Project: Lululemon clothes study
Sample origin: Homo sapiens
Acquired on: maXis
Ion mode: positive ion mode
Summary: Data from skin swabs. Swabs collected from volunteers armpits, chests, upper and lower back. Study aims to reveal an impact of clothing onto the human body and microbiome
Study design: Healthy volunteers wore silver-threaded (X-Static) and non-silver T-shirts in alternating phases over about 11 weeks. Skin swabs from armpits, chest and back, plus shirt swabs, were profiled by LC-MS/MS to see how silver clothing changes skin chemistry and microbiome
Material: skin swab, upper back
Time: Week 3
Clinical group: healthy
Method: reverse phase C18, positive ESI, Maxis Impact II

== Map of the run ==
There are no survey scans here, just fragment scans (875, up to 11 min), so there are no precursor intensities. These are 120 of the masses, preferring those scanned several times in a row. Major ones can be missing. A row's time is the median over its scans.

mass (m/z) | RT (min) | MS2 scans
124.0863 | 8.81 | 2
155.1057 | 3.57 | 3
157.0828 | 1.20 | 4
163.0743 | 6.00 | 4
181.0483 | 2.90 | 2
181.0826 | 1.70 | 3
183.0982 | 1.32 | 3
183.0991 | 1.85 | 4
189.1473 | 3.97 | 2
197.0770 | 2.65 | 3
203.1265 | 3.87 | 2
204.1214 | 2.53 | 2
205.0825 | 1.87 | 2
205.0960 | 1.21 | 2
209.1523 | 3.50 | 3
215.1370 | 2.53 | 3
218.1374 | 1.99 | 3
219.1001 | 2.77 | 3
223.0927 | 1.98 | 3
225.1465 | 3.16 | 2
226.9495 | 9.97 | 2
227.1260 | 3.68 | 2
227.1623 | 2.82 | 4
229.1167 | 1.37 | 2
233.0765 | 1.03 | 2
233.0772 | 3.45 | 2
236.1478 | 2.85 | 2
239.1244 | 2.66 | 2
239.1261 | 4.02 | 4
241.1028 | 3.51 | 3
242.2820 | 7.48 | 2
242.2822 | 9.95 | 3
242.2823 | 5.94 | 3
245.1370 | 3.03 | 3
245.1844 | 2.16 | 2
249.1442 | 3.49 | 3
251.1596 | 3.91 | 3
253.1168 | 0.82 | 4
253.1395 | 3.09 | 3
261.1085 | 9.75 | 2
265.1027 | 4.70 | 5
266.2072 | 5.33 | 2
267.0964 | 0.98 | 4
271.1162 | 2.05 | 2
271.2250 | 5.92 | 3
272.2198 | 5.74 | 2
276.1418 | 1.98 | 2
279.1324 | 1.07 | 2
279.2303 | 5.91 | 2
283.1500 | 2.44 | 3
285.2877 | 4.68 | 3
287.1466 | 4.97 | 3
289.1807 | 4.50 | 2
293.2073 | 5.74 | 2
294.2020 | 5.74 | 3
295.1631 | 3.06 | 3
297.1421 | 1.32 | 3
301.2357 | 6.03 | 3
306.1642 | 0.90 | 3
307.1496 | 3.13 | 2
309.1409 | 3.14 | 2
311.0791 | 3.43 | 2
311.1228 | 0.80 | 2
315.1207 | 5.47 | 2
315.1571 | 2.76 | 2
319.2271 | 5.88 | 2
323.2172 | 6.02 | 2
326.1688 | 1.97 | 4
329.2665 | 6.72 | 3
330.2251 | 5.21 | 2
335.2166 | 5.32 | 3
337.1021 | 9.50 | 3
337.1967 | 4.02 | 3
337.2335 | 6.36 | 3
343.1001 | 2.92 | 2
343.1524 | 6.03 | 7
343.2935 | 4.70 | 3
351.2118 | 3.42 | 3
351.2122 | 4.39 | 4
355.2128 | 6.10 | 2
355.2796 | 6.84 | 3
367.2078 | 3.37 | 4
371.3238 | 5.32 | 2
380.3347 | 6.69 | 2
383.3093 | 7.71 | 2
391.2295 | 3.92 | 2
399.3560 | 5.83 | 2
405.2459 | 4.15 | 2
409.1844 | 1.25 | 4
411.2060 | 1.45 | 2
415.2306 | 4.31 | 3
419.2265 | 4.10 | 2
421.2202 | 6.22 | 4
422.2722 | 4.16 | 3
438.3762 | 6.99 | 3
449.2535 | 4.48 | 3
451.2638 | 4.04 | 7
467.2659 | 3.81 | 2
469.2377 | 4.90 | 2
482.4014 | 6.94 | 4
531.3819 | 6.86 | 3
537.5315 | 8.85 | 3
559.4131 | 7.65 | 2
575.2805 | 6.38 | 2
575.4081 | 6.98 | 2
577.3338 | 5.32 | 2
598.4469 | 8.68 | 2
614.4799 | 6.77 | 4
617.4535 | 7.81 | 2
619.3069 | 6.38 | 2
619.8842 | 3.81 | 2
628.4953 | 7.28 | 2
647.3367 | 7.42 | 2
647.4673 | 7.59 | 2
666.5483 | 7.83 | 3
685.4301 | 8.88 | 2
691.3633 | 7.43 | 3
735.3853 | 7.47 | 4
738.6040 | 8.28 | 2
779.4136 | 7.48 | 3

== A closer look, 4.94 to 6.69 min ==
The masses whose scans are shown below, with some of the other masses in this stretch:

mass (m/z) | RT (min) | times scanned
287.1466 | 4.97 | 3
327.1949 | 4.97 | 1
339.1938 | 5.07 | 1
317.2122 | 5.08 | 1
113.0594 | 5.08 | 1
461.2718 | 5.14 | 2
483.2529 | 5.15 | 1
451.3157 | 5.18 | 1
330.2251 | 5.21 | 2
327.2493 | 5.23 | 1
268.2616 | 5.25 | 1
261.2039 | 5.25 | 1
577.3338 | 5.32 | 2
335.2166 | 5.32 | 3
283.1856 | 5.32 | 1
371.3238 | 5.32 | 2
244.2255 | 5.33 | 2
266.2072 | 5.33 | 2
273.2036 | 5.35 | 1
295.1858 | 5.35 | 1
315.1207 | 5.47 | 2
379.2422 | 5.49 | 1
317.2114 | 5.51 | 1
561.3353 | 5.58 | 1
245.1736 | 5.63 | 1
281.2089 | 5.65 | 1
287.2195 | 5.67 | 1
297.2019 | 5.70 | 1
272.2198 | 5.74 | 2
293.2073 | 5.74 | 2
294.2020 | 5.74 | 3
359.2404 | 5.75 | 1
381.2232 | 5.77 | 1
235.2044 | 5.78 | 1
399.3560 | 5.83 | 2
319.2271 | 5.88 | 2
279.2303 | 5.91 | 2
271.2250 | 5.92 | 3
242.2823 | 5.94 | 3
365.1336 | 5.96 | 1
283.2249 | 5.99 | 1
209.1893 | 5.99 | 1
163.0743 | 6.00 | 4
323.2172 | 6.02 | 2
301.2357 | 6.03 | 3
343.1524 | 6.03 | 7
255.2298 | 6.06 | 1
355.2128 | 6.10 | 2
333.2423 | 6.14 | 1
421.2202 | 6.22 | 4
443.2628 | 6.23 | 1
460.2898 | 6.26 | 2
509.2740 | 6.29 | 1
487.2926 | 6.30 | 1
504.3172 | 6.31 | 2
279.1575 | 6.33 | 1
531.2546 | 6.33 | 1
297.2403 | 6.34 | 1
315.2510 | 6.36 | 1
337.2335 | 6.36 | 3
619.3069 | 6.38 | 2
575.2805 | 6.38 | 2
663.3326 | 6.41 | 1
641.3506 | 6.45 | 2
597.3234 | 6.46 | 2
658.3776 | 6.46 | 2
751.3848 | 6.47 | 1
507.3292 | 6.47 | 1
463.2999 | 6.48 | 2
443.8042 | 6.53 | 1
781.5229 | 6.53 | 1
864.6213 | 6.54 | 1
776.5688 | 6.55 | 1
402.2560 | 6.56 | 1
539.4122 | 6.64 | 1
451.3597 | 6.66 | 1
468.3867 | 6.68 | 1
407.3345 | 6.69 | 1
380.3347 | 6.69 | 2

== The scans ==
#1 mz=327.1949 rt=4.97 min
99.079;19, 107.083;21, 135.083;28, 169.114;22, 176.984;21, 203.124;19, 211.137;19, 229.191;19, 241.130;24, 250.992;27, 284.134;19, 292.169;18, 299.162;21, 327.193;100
Tentative composition C19H28NaO3+. This ion alone may not settle the call. Much of the strong signal is not assigned to this ion.

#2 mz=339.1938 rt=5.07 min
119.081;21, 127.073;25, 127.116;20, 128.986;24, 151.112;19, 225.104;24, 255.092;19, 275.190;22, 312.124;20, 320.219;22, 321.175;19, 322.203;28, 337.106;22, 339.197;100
Tentative composition C20H28NaO3+. This ion alone may not settle the call. Much of the strong signal is not assigned to this ion.

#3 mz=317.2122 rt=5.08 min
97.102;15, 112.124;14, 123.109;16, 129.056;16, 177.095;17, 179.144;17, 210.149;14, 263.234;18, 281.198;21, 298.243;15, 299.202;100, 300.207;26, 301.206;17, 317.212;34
Tentative composition C20H29O3+. Much of the strong signal is not assigned to this ion.

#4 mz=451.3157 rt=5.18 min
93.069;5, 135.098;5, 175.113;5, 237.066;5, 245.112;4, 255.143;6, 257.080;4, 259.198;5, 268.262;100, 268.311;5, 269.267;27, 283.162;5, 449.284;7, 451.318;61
Tentatively CCCCCCCCCCCCCC(=O)NCCC[N+](C)(C)CC(O)CS(=O)(=O)[O-] or a related isomer (C22H46N2O5S, [M+H]+). This scan alone may not settle the call.
Peak formulas, by exact mass:
  m/z 93.069 C7H9+
  m/z 268.262 C17H34NO+
  m/z 451.318 precursor

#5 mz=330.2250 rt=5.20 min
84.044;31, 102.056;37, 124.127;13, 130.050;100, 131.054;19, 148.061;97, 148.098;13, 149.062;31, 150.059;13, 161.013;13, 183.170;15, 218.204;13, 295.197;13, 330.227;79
Tentatively glutamate dodecanoic acid, CCCCCCCCCCCC(=O)NC(CCC(=O)O)C(=O)O or a related isomer (C17H31NO5, [M+H]+). Class: Carboxylic acids and derivatives.
Ranked candidates for C17H31NO5 [M+H]+:
  glutamate dodecanoic acid, CCCCCCCCCCCC(=O)NC(CCC(=O)O)C(=O)O: 0.22
  something else: 0.78
Peak formulas, by exact mass:
  m/z 84.044 C4H6NO+
  m/z 102.056 C4H8NO2+
  m/z 130.050 C5H8NO3+
  m/z 148.061 C5H10NO4+
  m/z 148.098 C6H14NO3+
  m/z 330.227 precursor

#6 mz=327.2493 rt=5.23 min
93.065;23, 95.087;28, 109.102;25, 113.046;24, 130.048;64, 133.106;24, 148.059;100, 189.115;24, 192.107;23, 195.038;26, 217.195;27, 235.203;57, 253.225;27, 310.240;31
Tentative composition C19H35O4+. This scan alone may not settle the call. Much of the strong signal is not assigned to this ion.

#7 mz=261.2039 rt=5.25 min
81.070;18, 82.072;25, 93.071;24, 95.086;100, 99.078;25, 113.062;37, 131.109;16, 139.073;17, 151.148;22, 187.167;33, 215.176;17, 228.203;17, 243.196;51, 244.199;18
Tentatively the lipid MG 11:0 (C14H28O4, [M+H]+).
Peak formulas, by exact mass:
  m/z 81.070 C6H9+
  m/z 93.071 C7H9+
  m/z 95.086 C7H11+
  m/z 113.062 C6H9O2+
  m/z 151.148 C11H19+
  m/z 187.167 C11H23O2+ (C3H6O2 lost)
  m/z 243.196 C14H27O3+ (H2O lost)

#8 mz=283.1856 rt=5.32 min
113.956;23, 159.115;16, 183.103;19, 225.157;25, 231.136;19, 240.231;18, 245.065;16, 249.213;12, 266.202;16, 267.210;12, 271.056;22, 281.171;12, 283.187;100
Elutes with scan 7, and the two masses fit one molecule, C14H28O4, as [M+H]+ there and [M+Na]+ here. The ion is then C14H28NaO4+.

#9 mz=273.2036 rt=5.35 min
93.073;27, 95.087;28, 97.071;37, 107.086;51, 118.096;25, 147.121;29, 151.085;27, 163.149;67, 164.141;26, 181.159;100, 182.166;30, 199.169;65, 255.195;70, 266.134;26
Likely formula C15H28O4 ([M+H]+, ion C15H29O4+).
Peak formulas, by exact mass:
  m/z 95.087 C7H11+
  m/z 107.086 C8H11+
  m/z 163.149 C12H19+
  m/z 181.159 C12H21O+ (C3H8O3 lost)
  m/z 199.169 C12H23O2+ (C3H6O2 lost)
  m/z 255.195 C15H27O3+ (H2O lost)

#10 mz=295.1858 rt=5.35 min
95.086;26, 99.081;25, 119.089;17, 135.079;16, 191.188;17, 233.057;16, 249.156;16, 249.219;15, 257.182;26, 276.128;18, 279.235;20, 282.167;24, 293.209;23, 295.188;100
Elutes with scan 9, and the two masses fit one molecule, C15H28O4, as [M+H]+ there and [M+Na]+ here. That would make the ion C15H28NaO4+.

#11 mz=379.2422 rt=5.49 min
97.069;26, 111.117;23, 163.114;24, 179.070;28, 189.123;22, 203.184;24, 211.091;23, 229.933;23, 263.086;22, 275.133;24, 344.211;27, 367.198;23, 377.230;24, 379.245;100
Tentative composition C20H36NaO5+. This ion alone may not settle the call. Much of the strong signal is not assigned to this ion.

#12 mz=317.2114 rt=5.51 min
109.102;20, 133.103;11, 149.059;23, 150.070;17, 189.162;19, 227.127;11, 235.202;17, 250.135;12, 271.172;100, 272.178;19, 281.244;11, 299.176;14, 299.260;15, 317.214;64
Tentative composition C20H29O3+.
Peak formulas, by exact mass:
  m/z 109.102 C8H13+
  m/z 133.103 C10H13+
  m/z 149.059 C9H9O2+
  m/z 189.162 C14H21+
  m/z 271.172 C18H23O2+ (C2H6O lost)
  m/z 317.214 precursor

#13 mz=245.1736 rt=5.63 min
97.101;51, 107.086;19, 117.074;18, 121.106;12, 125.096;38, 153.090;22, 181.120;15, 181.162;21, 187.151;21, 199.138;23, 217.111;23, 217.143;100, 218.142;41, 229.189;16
Tentatively Diethyl azelate, CCOC(=O)CCCCCCCC(=O)OCC (C13H24O4, [M+H]+).

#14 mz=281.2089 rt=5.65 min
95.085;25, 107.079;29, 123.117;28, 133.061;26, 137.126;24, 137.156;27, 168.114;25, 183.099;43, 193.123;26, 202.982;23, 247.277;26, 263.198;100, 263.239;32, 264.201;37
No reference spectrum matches. No confident formula. Losses from the precursor: H2O to 263.198.

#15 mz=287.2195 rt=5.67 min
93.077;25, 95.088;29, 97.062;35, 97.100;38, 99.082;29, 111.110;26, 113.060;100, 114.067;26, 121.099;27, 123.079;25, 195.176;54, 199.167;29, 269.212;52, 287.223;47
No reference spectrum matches. Tentative formulas, best first: C16H31O4+ 0.83. Top candidate: [M+H]+ of C16H30O4. Under C16H31O4+: fragment formulas: 269.212 C16H29O3+, 199.167 C12H23O2+, 195.176 C13H23O+, 123.079 C8H11O+, 113.060 C6H9O2+, 99.082 C6H11O+, 97.100 C7H13+.

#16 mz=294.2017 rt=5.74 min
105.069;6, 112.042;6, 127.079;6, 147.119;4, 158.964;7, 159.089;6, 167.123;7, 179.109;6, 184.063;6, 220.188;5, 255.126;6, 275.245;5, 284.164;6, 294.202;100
Tentative composition C15H29NNaO3+. This ion alone may not settle the call.

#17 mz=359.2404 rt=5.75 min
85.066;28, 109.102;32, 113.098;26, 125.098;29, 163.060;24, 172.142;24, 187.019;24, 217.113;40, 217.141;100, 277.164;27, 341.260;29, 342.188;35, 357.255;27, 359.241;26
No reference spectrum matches. No confident formula. Low-mass fragments fit 109.102 C8H13+.

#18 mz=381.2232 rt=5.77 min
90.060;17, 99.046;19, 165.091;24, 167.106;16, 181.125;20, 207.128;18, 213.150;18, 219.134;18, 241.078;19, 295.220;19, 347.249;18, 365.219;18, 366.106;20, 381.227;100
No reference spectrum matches. No confident formula. Losses from the precursor: C3H2O3 to 295.220.

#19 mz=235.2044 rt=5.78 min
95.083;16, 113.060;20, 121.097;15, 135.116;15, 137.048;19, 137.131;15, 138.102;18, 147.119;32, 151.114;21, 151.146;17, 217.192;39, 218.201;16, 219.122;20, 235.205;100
Tentative composition C16H27O+. This scan alone may not settle the call.

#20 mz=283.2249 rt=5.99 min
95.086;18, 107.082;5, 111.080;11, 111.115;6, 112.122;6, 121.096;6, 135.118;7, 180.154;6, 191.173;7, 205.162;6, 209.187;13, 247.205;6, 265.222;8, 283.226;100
Tentative composition C17H31O3+.

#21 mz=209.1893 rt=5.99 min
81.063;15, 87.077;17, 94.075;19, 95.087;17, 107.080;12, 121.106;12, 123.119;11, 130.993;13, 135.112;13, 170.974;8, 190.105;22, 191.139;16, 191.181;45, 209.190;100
Tentative composition C14H25O+. May be an in-source fragment.

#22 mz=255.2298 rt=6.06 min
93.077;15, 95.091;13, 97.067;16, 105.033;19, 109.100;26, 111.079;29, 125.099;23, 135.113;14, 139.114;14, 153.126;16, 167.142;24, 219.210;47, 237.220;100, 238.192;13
Tentative composition C16H31O2+.
Peak formulas, by exact mass:
  m/z 97.067 C6H9O+
  m/z 109.100 C8H13+
  m/z 111.079 C7H11O+
  m/z 153.126 C10H17O+
  m/z 167.142 C11H19O+ (C5H12O lost)
  m/z 219.210 C16H27+ (2 H2O lost)
  m/z 237.220 C16H29O+ (H2O lost)

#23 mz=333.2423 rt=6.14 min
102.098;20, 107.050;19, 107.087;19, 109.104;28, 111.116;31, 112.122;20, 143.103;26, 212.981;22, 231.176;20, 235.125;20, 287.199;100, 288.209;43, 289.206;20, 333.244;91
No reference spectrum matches. Tentative formulas, best first: C21H33O3+ 0.36. Losses from the precursor: C2H6O to 287.199. Low-mass fragments fit 111.116 C8H15+, 107.087 C8H11+.

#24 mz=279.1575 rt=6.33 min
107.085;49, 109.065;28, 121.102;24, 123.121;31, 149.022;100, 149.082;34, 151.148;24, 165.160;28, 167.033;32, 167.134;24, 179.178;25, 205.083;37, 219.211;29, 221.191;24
The ion is C16H23O4+. This scan alone may not settle the call.

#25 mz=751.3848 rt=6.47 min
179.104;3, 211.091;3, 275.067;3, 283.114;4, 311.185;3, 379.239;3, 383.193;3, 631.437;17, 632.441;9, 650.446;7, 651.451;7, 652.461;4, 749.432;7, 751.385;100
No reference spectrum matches. No confident formula.

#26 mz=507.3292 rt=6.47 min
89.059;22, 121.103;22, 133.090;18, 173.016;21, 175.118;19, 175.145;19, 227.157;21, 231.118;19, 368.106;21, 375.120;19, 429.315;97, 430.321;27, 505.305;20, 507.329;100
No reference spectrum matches. No confident formula. Low-mass fragments fit 121.103 C9H13+, 89.059 C4H9O2+.

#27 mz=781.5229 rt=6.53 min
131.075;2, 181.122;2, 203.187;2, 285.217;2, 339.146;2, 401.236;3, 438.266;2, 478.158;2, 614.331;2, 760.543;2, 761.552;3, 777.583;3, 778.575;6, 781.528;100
Tentative composition C38H78NaO14+. This ion alone may not settle the call.

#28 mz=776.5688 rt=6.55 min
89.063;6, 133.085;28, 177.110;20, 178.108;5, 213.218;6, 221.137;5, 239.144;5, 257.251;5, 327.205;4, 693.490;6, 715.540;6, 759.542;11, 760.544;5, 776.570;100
Likely CCCCCCCCCCCCOCCOCCOCCOCCOCCOCCOCCOCCOCCOCCOCCOCCOCCO or a close isomer (C38H78O14, [M+NH4]+).
Peak formulas, by exact mass:
  m/z 133.085 C6H13O3+
  m/z 178.108 C7H16NO4+
  m/z 221.137 C10H21O5+
  m/z 239.144 C17H19O+
  m/z 759.542 C38H79O14+ (NH3 lost)
  m/z 776.570 precursor

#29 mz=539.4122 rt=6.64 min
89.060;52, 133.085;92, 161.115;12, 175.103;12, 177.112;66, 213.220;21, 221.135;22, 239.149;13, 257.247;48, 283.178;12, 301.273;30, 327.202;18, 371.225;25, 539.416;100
Likely formula C28H58O9 ([M+H]+, ion C28H59O9+).
Ranked candidates for C28H58O9 [M+H]+:
  Octaethylene glycol monododecyl ether, CCCCCCCCCCCCOCCOCCOCCOCCOCCOCCOCCOCCO: 0.50
  something else: 0.50
Peak formulas, by exact mass:
  m/z 89.060 C4H9O2+
  m/z 133.085 C6H13O3+
  m/z 177.112 C8H17O4+
  m/z 213.220 C14H29O+
  m/z 221.135 C17H17+
  m/z 239.149 C10H23O6+
  m/z 257.247 C16H33O2+
  m/z 283.178 C12H27O7+
  m/z 301.273 C18H37O3+
  m/z 327.202 C14H31O8+
  m/z 371.225 C16H35O9+
  m/z 539.416 precursor

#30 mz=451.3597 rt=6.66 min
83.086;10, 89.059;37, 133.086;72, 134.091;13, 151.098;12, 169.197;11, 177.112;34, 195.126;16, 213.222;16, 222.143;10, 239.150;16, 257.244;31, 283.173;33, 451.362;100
Likely formula C24H50O7 ([M+H]+, ion C24H51O7+).
Ranked candidates for C24H50O7 [M+H]+:
  Hexaethylene glycol monododecyl ether, CCCCCCCCCCCCOCCOCCOCCOCCOCCOCCO: 0.46
  something else: 0.54
Peak formulas, by exact mass:
  m/z 83.086 C6H11+
  m/z 151.098 C6H15O4+
  m/z 169.197 C12H25+
  m/z 213.222 C14H29O+
  m/z 239.150 C10H23O6+
  m/z 283.173 C12H27O7+
  m/z 451.362 precursor

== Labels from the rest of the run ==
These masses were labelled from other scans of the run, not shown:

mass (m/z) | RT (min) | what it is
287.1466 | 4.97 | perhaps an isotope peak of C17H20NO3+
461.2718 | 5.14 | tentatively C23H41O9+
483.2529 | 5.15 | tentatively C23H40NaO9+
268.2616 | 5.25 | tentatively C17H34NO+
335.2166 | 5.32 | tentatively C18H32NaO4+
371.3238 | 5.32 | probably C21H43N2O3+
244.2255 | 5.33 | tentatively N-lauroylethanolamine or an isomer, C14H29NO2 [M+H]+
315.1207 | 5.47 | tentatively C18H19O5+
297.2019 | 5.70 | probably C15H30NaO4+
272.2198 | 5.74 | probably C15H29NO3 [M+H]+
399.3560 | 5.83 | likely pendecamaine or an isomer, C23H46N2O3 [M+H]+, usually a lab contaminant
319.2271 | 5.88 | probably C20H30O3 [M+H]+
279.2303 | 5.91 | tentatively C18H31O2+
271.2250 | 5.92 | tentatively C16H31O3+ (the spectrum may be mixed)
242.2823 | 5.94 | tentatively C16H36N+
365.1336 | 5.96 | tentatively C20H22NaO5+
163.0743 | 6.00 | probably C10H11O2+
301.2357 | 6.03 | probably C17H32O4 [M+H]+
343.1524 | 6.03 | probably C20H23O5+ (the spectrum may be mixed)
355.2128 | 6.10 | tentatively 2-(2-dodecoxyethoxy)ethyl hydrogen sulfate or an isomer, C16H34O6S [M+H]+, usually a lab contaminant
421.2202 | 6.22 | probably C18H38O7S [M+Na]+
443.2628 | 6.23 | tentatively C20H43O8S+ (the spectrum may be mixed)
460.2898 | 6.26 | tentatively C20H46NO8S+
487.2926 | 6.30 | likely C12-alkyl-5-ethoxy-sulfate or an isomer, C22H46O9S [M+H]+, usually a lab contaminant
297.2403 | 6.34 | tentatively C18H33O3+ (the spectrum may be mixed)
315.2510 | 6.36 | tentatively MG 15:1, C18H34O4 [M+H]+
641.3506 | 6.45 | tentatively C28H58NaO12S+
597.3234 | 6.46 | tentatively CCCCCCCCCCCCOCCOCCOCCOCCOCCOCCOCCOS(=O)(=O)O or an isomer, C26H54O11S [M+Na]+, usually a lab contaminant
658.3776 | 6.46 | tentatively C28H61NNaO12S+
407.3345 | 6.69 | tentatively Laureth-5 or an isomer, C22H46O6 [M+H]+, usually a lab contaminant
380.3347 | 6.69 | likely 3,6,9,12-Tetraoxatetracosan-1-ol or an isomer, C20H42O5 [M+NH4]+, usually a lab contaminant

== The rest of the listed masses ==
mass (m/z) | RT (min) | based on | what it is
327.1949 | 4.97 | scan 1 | tentatively C19H28NaO3+ (the spectrum may be mixed)
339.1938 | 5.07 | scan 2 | tentatively C20H28NaO3+ (the spectrum may be mixed)
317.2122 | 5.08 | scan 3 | tentatively C20H29O3+ (the spectrum may be mixed)
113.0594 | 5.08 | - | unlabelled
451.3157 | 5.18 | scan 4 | tentatively CCCCCCCCCCCCCC(=O)NCCC[N+](C)(C)CC(O)CS(=O)(=O)[O-] or an isomer, C22H46N2O5S [M+H]+, usually a lab contaminant
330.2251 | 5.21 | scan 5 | tentatively glutamate dodecanoic acid or an isomer, C17H31NO5 [M+H]+
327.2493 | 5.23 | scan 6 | tentatively C19H35O4+ (the spectrum may be mixed)
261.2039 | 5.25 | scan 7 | tentatively MG 11:0, C14H28O4 [M+H]+
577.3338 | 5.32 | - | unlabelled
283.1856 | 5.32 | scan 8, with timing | probably [M+Na]+ of the molecule that gives 261.2039 (tentatively MG 11:0)
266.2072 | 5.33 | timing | probably [M+Na]+ of the molecule that gives 244.2255 (tentatively N-lauroylethanolamine or an isomer)
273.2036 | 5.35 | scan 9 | probably C15H28O4 [M+H]+
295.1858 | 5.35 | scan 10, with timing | probably [M+Na]+ of the molecule that gives 273.2036 (C15H28O4)
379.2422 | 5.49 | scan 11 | tentatively C20H36NaO5+ (the spectrum may be mixed)
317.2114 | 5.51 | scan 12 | tentatively C20H29O3+
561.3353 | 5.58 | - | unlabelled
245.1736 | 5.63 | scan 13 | tentatively Diethyl azelate, C13H24O4 [M+H]+, usually a lab contaminant
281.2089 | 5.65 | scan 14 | unlabelled
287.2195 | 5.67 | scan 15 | unlabelled
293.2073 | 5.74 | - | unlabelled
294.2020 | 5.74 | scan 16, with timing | probably [M+Na]+ of the molecule that gives 272.2198 (C15H29NO3)
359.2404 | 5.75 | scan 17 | unlabelled
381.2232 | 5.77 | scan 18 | unlabelled
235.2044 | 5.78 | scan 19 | tentatively C16H27O+
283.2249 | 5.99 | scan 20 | tentatively C17H31O3+
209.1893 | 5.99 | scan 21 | tentatively C14H25O+
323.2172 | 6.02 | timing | probably [M+Na]+ of the molecule that gives 301.2357 (C17H32O4)
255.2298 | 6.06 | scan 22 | tentatively C16H31O2+
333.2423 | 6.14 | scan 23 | unlabelled
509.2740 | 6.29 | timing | probably [M+Na]+ of the molecule that gives 487.2926 (likely C12-alkyl-5-ethoxy-sulfate or an isomer), usually a lab contaminant
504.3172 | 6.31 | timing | probably [M+NH4]+ of the molecule that gives 487.2926 (likely C12-alkyl-5-ethoxy-sulfate or an isomer), usually a lab contaminant
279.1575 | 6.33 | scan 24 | probably C16H23O4+
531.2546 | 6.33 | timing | probably [M+2Na-H]+ of the molecule that gives 487.2926 (likely C12-alkyl-5-ethoxy-sulfate or an isomer), usually a lab contaminant
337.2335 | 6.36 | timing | probably [M+Na]+ of the molecule that gives 315.2510 (tentatively MG 15:1)
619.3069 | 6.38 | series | likely a PEG-type polymer or detergent, one of a series with steps of C2H4O
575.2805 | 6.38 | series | likely a PEG-type polymer or detergent, one of a series with steps of C2H4O
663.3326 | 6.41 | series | likely a PEG-type polymer or detergent, one of a series with steps of C2H4O
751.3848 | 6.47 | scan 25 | unlabelled
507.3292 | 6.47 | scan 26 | unlabelled
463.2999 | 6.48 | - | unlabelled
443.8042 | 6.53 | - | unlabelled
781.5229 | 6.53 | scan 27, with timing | probably [M+Na]+ of the molecule that gives 776.5688 (C38H78O14), usually a lab contaminant
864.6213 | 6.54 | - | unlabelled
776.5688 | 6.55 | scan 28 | likely CCCCCCCCCCCCOCCOCCOCCOCCOCCOCCOCCOCCOCCOCCOCCOCCOCCO or an isomer, C38H78O14 [M+NH4]+, usually a lab contaminant
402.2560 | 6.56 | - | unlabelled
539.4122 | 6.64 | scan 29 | probably C28H58O9 [M+H]+, in a PEG-type series, so probably a contaminant
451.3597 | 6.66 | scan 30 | probably C24H50O7 [M+H]+, in a PEG-type series, so probably a contaminant
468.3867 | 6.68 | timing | probably [M+NH4]+ of the molecule that gives 451.3597 (C24H50O7), in a PEG-type series, so probably a contaminant

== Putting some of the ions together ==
- At 5.25 min, 2 masses probably come from one molecule, tentatively MG 11:0 (C14H28O4): 261.2039 [M+H]+ and 283.1856 [M+Na]+.
- At 5.33 min, 2 masses probably come from one molecule, tentatively N-lauroylethanolamine or an isomer (C14H29NO2): 244.2255 [M+H]+ and 266.2072 [M+Na]+.
- At 5.35 min, 2 masses probably come from one molecule, C15H28O4: 273.2036 [M+H]+ and 295.1858 [M+Na]+.
- At 5.74 min, 2 masses probably come from one molecule, C15H29NO3: 272.2198 [M+H]+ and 294.2020 [M+Na]+.
- At 6.03 min, 2 masses probably come from one molecule, C17H32O4: 301.2357 [M+H]+ and 323.2172 [M+Na]+.
- At 6.30 min, 4 masses probably come from one molecule, likely C12-alkyl-5-ethoxy-sulfate or an isomer (C22H46O9S), usually a lab contaminant: 487.2926 [M+H]+, 509.2740 [M+Na]+, 504.3172 [M+NH4]+ and 531.2546 [M+2Na-H]+.
- At 6.36 min, 2 masses probably come from one molecule, tentatively MG 15:1 (C18H34O4): 315.2510 [M+H]+ and 337.2335 [M+Na]+.
- At 6.55 min, 2 masses probably come from one molecule, likely CCCCCCCCCCCCOCCOCCOCCOCCOCCOCCOCCOCCOCCOCCOCCOCCOCCO or an isomer (C38H78O14), usually a lab contaminant: 776.5688 [M+NH4]+ and 781.5229 [M+Na]+.
- At 6.66 min, 2 masses probably come from one molecule, C24H50O7, in a PEG-type series, so probably a contaminant: 451.3597 [M+H]+ and 468.3867 [M+NH4]+.